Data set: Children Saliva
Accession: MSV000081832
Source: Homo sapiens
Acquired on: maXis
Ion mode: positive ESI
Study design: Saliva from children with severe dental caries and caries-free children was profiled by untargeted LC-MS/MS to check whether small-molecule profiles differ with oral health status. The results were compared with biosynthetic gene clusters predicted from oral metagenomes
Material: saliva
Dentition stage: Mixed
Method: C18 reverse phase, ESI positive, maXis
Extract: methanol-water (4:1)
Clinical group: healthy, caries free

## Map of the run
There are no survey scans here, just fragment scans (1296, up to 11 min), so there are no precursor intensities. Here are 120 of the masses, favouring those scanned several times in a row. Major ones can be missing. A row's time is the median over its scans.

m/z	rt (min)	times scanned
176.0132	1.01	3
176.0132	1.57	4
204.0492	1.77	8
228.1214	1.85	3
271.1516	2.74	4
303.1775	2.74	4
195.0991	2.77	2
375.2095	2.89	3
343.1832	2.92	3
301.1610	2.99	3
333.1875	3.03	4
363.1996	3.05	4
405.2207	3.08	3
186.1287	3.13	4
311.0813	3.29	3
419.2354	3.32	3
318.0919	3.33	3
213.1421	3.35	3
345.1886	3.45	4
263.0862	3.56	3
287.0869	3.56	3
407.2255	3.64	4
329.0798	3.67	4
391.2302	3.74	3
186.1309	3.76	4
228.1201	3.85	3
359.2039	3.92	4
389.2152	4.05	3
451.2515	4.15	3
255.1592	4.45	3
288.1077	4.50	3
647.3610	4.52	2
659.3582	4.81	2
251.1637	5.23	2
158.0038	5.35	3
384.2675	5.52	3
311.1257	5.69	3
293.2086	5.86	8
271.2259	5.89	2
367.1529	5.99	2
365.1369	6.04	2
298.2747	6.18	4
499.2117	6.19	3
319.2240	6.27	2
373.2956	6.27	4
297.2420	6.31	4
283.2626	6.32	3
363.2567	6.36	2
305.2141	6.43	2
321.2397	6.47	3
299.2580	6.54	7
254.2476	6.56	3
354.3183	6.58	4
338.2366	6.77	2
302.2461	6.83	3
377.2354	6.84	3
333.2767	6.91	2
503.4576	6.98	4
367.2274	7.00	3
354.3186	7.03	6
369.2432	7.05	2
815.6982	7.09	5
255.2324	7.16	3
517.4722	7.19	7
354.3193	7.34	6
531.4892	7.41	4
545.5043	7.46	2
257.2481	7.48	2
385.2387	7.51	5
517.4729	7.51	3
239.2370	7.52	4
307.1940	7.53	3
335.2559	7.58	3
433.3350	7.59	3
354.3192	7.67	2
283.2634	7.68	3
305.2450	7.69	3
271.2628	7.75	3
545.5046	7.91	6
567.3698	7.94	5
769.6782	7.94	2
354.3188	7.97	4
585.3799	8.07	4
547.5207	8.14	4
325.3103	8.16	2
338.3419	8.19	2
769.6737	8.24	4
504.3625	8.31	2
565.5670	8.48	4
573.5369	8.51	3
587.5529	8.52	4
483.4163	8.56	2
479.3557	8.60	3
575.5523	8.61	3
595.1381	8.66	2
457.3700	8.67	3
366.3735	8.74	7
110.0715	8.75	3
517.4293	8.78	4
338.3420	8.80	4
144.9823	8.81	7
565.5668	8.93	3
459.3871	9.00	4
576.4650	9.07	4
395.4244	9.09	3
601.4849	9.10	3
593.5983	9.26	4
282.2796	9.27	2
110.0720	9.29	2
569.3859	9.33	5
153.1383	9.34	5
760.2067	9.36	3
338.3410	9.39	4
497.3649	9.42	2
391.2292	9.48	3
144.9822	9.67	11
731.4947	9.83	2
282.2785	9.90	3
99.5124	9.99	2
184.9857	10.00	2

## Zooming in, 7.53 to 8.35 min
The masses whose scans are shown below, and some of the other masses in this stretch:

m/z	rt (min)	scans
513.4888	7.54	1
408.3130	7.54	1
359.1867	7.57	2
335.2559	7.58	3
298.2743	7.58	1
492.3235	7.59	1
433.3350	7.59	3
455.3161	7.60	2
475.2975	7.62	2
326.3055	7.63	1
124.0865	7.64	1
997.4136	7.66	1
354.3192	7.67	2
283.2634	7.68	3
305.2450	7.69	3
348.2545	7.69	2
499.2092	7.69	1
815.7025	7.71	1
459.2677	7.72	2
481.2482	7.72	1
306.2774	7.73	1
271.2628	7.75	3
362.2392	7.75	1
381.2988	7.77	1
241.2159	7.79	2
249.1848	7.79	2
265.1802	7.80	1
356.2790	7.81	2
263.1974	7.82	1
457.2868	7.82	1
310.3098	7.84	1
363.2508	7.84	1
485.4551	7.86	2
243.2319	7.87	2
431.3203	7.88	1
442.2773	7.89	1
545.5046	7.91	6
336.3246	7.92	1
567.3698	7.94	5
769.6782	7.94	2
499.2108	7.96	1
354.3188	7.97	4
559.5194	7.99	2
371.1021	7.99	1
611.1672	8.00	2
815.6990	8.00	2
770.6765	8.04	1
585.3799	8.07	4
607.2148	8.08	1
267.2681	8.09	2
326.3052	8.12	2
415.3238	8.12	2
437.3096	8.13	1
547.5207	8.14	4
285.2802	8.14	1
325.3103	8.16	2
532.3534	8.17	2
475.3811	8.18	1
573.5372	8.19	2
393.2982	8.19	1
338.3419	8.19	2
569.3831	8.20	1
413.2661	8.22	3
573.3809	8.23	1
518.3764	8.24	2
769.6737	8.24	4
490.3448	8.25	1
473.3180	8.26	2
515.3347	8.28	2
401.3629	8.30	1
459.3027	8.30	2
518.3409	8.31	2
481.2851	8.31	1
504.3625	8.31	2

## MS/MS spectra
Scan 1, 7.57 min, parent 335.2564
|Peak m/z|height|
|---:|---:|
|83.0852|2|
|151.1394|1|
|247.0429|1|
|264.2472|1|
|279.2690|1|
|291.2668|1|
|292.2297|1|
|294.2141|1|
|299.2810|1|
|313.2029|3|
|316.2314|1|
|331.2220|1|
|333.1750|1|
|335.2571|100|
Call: Composition C19H36NaO3+; not identified further. This ion alone may not settle the call.

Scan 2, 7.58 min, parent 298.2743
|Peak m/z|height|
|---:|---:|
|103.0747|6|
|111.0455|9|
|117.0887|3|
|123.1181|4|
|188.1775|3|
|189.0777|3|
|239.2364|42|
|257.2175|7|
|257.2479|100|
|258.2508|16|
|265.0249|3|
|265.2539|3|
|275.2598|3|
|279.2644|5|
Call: Composition C18H36NO2+; not identified further. This scan alone may not settle the call. (p = 0.96).
Peak assignments:
- 103.0747 C5H11O2+
- 239.2364 C16H31O+ (loss of C2H5NO)
- 257.2479 C16H33O2+ (loss of C2H3N)

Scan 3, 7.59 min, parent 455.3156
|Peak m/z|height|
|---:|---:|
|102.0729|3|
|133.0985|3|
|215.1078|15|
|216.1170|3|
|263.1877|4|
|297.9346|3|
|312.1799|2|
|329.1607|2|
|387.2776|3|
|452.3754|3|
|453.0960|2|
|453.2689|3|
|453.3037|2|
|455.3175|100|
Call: Best ion formula, uncertain: C29H43O4+. This scan alone may not settle the call.

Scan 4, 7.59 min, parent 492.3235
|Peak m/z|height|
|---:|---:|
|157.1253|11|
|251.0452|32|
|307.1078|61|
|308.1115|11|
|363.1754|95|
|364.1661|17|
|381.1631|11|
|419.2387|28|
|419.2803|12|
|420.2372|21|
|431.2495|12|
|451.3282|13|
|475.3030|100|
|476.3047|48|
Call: Composition C28H47NO4P+; not identified further. This ion alone may not settle the call.

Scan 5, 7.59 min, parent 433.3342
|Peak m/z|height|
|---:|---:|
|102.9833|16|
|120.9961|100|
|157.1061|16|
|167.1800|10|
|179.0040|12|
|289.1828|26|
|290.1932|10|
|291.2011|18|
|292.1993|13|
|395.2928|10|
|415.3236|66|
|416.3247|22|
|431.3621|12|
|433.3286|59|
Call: Best ion formula, uncertain: C27H45O4+. This spectrum alone may not be enough to confirm it. Some main peaks are unassigned, so the spectrum may be mixed.

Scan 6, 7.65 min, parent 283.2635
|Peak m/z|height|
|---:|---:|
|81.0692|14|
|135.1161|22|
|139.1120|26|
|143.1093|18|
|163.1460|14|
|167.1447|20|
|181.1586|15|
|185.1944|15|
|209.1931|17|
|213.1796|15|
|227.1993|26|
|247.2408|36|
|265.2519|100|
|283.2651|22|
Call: Composition C18H35O2+; not identified further. (p = 1.00). Class: Fatty Acyls.
Peak assignments:
- 81.0692 C6H9+
- 135.1161 C10H15+
- 139.1120 C9H15O+
- 181.1586 C12H21O+
- 227.1993 C14H27O2+ (loss of C4H8)
- 247.2408 C18H31+ (loss of 2 H2O)
- 265.2519 C18H33O+ (loss of H2O)
- 283.2651 C18H35O2+ precursor

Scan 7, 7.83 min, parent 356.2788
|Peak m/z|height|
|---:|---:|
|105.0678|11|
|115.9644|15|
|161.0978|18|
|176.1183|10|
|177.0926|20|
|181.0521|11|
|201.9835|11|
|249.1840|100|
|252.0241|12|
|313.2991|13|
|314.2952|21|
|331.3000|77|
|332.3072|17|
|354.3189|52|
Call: Best ion formula, uncertain: C20H38NO4+. Some main peaks are unassigned, so the spectrum may be mixed.

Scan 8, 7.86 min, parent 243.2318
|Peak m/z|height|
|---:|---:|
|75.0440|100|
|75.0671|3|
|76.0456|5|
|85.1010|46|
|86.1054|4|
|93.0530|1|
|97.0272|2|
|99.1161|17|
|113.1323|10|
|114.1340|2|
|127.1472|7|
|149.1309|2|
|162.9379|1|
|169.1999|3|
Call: Composition C15H31O2+; not identified further. (p = 1.00).
Peak assignments:
- 75.0440 C3H7O2+
- 85.1010 C6H13+
- 99.1161 C7H15+
- 113.1323 C8H17+
- 127.1472 C9H19+
Structure candidates for C15H30O2 [M+H]+, most likely first:
- 29% Dodecyl propionate, CCCCCCCCCCCCOC(=O)CC
- 71% something else

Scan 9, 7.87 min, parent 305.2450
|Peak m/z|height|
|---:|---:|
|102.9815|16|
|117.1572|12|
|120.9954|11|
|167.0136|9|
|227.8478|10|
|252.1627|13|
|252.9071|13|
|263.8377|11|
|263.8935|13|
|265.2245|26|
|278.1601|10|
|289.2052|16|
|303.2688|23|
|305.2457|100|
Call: Composition C18H34NaO2+; not identified further. This ion alone may not settle the call. Some main peaks are unassigned, so the spectrum may be mixed.

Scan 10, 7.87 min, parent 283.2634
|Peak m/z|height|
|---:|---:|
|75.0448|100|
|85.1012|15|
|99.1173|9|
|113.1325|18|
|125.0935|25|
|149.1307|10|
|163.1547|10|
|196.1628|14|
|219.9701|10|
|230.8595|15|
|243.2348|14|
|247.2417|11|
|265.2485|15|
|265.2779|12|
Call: Likely formula C18H34O2 ([M+H]+, ion C18H35O2+). (p = 0.80).
Peak assignments:
- 75.0448 C3H7O2+
- 85.1012 C6H13+
- 99.1173 C7H15+
- 113.1325 C8H17+
- 247.2417 C18H31+ (loss of 2 H2O)

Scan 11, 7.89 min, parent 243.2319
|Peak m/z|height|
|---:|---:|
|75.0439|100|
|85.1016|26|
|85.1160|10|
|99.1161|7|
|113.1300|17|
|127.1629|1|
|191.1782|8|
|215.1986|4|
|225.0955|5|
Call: Likely formula C15H30O2 ([M+H]+, ion C15H31O2+). (p = 0.83).
Peak assignments:
- 75.0439 C3H7O2+
- 85.1016 C6H13+
- 99.1161 C7H15+
- 191.1782 C14H23+
Structure candidates for C15H30O2 [M+H]+, most likely first:
- 22% Dodecyl propionate, CCCCCCCCCCCCOC(=O)CC
- 3% 10-methylundecyl propanoate, CCC(=O)OCCCCCCCCCC(C)C
- 75% something else

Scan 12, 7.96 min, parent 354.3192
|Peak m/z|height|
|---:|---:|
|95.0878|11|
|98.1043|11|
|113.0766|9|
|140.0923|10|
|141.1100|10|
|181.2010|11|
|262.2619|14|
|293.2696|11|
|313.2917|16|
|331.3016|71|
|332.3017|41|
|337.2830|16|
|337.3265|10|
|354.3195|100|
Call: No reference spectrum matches. No confident formula. Low-mass fragments fit 140.0923 C5H10N5+.

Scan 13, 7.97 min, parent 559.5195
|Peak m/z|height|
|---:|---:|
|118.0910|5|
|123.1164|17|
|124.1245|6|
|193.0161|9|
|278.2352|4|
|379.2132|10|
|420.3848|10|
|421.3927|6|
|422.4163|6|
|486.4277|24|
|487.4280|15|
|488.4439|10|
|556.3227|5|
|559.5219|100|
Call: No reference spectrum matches. Ranked ion formulas (unconfirmed): C36H67N2O2+, score 0.50. The first would be C36H66N2O2 as [M+H]+. If C36H67N2O2+: peaks explained: 488.4439 C32H58NO2+, 487.4280 C31H55N2O2+, 486.4277 C32H56NO2+, 420.3848 C27H50NO2+, 123.1164 C9H15+.

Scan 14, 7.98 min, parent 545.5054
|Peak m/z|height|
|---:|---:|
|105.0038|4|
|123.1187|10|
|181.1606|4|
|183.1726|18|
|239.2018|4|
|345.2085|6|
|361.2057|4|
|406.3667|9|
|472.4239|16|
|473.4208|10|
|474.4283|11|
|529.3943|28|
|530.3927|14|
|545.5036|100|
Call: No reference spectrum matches. No confident formula.

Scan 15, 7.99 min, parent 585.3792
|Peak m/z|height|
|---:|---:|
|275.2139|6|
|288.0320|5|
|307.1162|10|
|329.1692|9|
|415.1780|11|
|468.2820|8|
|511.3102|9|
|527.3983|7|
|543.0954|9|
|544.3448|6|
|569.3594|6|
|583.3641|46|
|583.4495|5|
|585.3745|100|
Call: Best ion formula, uncertain: C30H58NaO7S+. This ion alone may not settle the call.

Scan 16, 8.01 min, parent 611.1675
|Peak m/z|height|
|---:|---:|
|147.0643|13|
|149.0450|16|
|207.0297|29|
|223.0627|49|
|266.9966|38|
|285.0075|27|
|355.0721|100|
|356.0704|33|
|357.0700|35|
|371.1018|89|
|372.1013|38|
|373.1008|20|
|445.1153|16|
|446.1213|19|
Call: Likely siloxane background ion. (p = 0.95)

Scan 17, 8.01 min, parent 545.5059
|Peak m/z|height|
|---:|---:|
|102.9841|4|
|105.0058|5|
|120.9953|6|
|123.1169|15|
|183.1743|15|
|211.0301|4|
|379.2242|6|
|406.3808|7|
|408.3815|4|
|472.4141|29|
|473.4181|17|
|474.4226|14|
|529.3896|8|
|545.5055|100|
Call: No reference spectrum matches. No confident formula. Low-mass fragments fit 123.1169 C9H15+.

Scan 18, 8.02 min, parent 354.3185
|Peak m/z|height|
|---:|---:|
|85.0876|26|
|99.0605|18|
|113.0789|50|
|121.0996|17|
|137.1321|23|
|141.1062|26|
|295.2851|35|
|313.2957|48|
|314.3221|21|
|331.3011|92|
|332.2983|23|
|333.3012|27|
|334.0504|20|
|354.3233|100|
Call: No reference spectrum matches. No confident formula. Low-mass fragments fit 137.1321 C10H17+.

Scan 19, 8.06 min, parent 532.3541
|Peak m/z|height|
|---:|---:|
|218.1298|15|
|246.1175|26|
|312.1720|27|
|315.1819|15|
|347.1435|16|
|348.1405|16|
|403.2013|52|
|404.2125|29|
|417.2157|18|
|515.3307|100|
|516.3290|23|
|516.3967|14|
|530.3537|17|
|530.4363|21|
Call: Best ion formula, uncertain: C31H51NO4P+. This ion alone may not settle the call. (p = 0.65).
Peak assignments:
- 312.1720 C16H27NO3P+
- 403.2013 C23H32O4P+
- 404.2125 C23H33O4P+•
- 417.2157 C24H34O4P+
- 515.3307 C31H48O4P+ (loss of NH3)

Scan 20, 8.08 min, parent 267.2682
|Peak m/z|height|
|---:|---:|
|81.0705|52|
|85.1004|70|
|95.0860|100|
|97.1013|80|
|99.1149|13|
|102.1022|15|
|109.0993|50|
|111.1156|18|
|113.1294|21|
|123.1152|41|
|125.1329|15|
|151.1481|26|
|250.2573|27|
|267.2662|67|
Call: Likely formula C18H34O ([M+H]+, ion C18H35O+). (p = 0.77).
Peak assignments:
- 81.0705 C6H9+
- 85.1004 C6H13+
- 95.0860 C7H11+
- 97.1013 C7H13+
- 125.1329 C9H17+
- 151.1481 C11H19+
- 267.2662 C18H35O+ precursor

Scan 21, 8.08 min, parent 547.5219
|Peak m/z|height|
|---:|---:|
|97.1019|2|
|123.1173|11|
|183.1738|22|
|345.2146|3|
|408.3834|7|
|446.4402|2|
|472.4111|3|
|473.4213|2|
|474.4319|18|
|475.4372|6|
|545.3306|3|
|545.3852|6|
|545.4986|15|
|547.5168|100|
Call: Best ion formula, uncertain: C35H67N2O2+. (p = 0.71).
Peak assignments:
- 97.1019 C7H13+
- 123.1173 C9H15+
- 183.1738 C12H23O+
- 408.3834 C26H50NO2+
- 474.4319 C31H56NO2+ (loss of C4H11N)
- 547.5168 C35H67N2O2+ precursor
Structure candidates for C35H66N2O2 [M+H]+, most likely first:
- 11% CCCCCCCCCCCCCCCCCCCCCCC1CC(=O)N(C2CC(C)(C)NC(C)(C)C2)C1=O (in silico)
- 5% CCCCCCCCCCCCCCCCCCC(C)CC1C(=O)N(C2CC(C)(C)NC(C)(C)C2)C(=O)C1C
- 5% CCCCCCCCCCCCCCCCC(C)C(C)CC1C(=O)N(C2CC(C)(C)NC(C)(C)C2)C(=O)C1C
- 79% something else

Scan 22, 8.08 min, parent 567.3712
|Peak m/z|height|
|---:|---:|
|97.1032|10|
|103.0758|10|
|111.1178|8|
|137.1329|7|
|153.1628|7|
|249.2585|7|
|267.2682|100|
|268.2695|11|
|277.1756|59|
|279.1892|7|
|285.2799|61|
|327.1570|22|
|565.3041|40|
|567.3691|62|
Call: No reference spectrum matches. No confident formula. Low-mass fragments fit 153.1628 C11H21+, 137.1329 C10H17+, 111.1178 C8H15+, 103.0758 C5H11O2+.

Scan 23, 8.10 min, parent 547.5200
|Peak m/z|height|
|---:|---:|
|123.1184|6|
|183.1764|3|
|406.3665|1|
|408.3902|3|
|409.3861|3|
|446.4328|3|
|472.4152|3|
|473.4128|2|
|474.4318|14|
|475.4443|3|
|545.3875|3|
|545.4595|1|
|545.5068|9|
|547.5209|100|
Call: Best ion formula, uncertain: C35H67N2O2+. This scan alone may not settle the call.

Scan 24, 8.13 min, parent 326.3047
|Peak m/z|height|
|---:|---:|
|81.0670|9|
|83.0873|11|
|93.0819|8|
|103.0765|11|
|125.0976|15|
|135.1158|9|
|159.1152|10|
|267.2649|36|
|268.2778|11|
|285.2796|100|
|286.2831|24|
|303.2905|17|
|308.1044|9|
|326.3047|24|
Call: Best ion formula, uncertain: C20H40NO2+.

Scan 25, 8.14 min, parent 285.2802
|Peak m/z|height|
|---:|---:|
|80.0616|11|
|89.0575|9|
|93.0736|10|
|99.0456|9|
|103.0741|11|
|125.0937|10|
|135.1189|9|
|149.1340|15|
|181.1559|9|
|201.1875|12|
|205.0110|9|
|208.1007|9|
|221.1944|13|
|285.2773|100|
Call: Best ion formula, uncertain: C18H37O2+.

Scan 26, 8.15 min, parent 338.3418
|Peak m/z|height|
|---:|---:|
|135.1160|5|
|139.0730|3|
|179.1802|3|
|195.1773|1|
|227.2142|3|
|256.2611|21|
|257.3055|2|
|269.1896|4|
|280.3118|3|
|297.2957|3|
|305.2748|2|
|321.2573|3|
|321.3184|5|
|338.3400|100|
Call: Composition C22H44NO+; not identified further. This scan alone may not settle the call.

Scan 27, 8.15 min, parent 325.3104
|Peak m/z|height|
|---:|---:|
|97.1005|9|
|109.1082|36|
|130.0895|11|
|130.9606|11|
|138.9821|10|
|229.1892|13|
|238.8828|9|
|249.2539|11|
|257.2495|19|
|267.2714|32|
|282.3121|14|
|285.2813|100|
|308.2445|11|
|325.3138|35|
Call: Best ion formula, uncertain: C21H41O2+.

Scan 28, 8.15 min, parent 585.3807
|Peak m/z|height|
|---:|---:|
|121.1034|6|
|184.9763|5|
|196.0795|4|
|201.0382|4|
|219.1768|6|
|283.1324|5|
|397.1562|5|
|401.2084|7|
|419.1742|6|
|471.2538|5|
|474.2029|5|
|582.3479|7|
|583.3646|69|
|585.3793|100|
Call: Best ion formula, uncertain: C33H54NaO7+. This ion alone may not settle the call.

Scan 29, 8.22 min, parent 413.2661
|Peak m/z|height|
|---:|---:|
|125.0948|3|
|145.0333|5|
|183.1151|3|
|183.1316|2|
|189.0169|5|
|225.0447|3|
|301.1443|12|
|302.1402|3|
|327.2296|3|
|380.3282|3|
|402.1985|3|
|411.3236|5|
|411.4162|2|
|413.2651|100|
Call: Composition C24H38NaO4+; not identified further.

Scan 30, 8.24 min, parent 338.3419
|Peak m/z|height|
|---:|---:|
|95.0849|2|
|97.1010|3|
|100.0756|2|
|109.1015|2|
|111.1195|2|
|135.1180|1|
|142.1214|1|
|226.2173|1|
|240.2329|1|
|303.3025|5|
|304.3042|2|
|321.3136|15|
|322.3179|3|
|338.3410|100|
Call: Likely formula C22H43NO ([M+H]+, ion C22H44NO+). (p = 0.97). Class: Fatty Acyls.
Peak assignments:
- 95.0849 C7H11+
- 97.1010 C7H13+
- 100.0756 C5H10NO+
- 109.1015 C8H13+
- 142.1214 C8H16NO+
- 226.2173 C14H28NO+
- 240.2329 C15H30NO+ (loss of C7H14)
- 303.3025 C22H39+ (loss of H2O + NH3)
- 321.3136 C22H41O+ (loss of NH3)
- 338.3410 C22H44NO+ precursor

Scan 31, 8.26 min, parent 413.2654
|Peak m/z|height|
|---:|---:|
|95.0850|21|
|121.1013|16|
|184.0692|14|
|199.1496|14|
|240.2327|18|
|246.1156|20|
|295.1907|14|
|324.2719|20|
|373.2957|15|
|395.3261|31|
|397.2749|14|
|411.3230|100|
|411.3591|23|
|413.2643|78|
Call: Composition C24H38NaO4+; not identified further. This scan alone may not settle the call. Some main peaks are unassigned, so the spectrum may be mixed.

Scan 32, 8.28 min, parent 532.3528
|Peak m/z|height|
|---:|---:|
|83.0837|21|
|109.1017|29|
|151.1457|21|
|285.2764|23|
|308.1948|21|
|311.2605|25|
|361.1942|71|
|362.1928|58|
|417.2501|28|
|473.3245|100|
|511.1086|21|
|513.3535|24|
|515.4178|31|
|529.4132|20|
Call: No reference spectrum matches. No confident formula. Low-mass fragments fit 109.1017 C8H13+.

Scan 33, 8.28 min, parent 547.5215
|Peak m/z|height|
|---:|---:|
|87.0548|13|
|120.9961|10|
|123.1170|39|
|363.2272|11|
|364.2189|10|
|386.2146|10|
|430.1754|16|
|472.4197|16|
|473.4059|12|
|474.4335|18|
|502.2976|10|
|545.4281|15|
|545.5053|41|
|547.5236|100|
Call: Best ion formula, uncertain: C35H67N2O2+. This scan alone may not settle the call.

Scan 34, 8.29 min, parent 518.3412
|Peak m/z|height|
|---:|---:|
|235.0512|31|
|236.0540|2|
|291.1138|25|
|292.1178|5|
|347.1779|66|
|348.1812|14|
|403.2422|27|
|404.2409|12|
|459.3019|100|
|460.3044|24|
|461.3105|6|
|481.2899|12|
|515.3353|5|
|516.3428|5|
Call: Best ion formula, uncertain: C30H49NO4P+. (p = 0.74).
Peak assignments:
- 235.0512 C12H12O3P+
- 291.1138 C16H20O3P+
- 347.1779 C20H28O3P+
- 459.3019 C28H44O3P+ (loss of C2H5NO)

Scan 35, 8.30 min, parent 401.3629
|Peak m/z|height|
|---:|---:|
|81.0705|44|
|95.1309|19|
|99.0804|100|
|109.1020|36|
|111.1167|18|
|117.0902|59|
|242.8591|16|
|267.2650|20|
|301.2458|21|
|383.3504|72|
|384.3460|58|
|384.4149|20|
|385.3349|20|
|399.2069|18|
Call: Composition C24H49O4+; not identified further. (p = 0.98).
Peak assignments:
- 81.0705 C6H9+
- 99.0804 C6H11O+
- 109.1020 C8H13+
- 111.1167 C8H15+
- 117.0902 C6H13O2+
- 383.3504 C24H47O3+ (loss of H2O)

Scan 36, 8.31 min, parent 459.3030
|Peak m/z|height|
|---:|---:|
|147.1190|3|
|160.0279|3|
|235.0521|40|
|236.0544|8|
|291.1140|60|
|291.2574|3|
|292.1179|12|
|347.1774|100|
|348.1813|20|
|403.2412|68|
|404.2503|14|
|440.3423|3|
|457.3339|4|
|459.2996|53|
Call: Likely formula C28H43O3P ([M+H]+, ion C28H44O3P+). (p = 0.89). Class: Benzene and substituted derivatives.
Peak assignments:
- 235.0521 C12H12O3P+
- 291.1140 C16H20O3P+
- 347.1774 C20H28O3P+
- 403.2412 C24H36O3P+ (loss of C4H8)
- 459.2996 C28H44O3P+ precursor
Structure candidates for C28H43O3P [M+H]+, most likely first:
- 49% bis(2,4-ditert-butylphenyl) hydrogen phosphite, CC(C)(C)c1ccc(OP(O)Oc2ccc(C(C)(C)C)cc2C(C)(C)C)c(C(C)(C)C)c1
- 3% bis(3,5-ditert-butylphenyl) hydrogen phosphite, CC(C)(C)c1cc(OP(O)Oc2cc(C(C)(C)C)cc(C(C)(C)C)c2)cc(C(C)(C)C)c1
- 3% bis(3,4-ditert-butylphenyl) hydrogen phosphite, CC(C)(C)c1ccc(OP(O)Oc2ccc(C(C)(C)C)c(C(C)(C)C)c2)cc1C(C)(C)C
- 45% something else

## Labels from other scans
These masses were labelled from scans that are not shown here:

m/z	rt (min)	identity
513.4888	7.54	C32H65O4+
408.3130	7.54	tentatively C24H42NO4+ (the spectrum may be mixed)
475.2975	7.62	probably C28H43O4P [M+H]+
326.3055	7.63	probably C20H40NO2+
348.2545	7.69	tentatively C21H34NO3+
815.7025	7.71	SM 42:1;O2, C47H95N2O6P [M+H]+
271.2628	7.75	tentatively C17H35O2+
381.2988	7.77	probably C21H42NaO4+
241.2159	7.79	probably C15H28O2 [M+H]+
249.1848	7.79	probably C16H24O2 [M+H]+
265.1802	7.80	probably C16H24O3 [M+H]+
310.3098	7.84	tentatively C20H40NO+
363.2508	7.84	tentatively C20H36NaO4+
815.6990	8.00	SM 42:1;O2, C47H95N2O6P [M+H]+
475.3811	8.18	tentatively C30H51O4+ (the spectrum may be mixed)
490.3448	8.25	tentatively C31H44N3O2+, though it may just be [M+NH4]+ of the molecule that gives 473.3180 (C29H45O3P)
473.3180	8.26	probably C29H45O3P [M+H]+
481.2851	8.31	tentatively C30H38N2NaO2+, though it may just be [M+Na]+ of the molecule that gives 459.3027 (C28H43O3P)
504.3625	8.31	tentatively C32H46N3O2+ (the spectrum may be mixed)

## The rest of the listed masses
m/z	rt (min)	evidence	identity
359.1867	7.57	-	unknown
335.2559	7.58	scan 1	probably C19H36NaO3+
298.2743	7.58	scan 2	probably C18H36NO2+
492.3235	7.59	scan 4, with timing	probably [M+NH4]+ of the molecule that gives 475.2975 (C28H43O4P)
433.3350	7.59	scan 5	tentatively C27H45O4+ (the spectrum may be mixed)
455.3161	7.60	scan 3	tentatively C29H43O4+
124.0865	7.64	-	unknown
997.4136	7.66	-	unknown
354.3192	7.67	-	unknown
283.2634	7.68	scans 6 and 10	probably C18H34O2 [M+H]+
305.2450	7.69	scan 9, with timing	probably [M+Na]+ of the molecule that gives 283.2634 (C18H34O2)
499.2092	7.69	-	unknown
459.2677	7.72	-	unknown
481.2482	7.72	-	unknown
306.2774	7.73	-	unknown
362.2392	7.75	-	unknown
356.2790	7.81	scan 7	tentatively C20H38NO4+ (the spectrum may be mixed)
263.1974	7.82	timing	probably [M+Na]+ of the molecule that gives 241.2159 (C15H28O2)
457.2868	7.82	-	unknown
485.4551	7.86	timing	probably [2M+H]+ of the molecule that gives 243.2319 (C15H30O2)
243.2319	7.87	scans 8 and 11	probably C15H30O2 [M+H]+
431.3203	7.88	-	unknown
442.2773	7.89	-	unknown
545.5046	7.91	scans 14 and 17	unknown
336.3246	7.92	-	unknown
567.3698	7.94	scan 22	unknown
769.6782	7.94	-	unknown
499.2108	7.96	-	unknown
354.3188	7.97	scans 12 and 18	unknown
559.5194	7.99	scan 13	unknown
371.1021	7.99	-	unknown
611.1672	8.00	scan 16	probably a siloxane background ion
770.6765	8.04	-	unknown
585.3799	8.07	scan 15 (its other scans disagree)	tentatively C30H58NaO7S+
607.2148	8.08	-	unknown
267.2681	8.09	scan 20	probably C18H34O [M+H]+
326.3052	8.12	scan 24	tentatively C20H40NO2+
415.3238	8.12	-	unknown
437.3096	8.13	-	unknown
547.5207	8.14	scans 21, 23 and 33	tentatively C35H67N2O2+
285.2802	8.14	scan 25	tentatively C18H37O2+
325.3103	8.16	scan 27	tentatively C21H41O2+
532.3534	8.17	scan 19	tentatively C31H51NO4P+
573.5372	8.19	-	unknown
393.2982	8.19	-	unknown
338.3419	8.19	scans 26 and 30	probably C22H43NO [M+H]+
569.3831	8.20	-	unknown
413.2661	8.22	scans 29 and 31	probably C24H38NaO4+
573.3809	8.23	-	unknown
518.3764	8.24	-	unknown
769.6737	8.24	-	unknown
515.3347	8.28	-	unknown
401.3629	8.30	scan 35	C24H49O4+
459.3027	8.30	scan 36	probably C28H43O3P [M+H]+
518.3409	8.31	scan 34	tentatively C30H49NO4P+

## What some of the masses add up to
- At 7.62 min, 2 masses probably come from one molecule, C28H43O4P: 475.2975 [M+H]+ and 492.3235 [M+NH4]+.
- At 7.68 min, 2 masses probably come from one molecule, C18H34O2: 283.2634 [M+H]+ and 305.2450 [M+Na]+.
- At 7.79 min, 2 masses probably come from one molecule, C15H28O2: 241.2159 [M+H]+ and 263.1974 [M+Na]+.
- At 7.87 min, 2 masses probably come from one molecule, C15H30O2: 243.2319 [M+H]+ and 485.4551 [2M+H]+.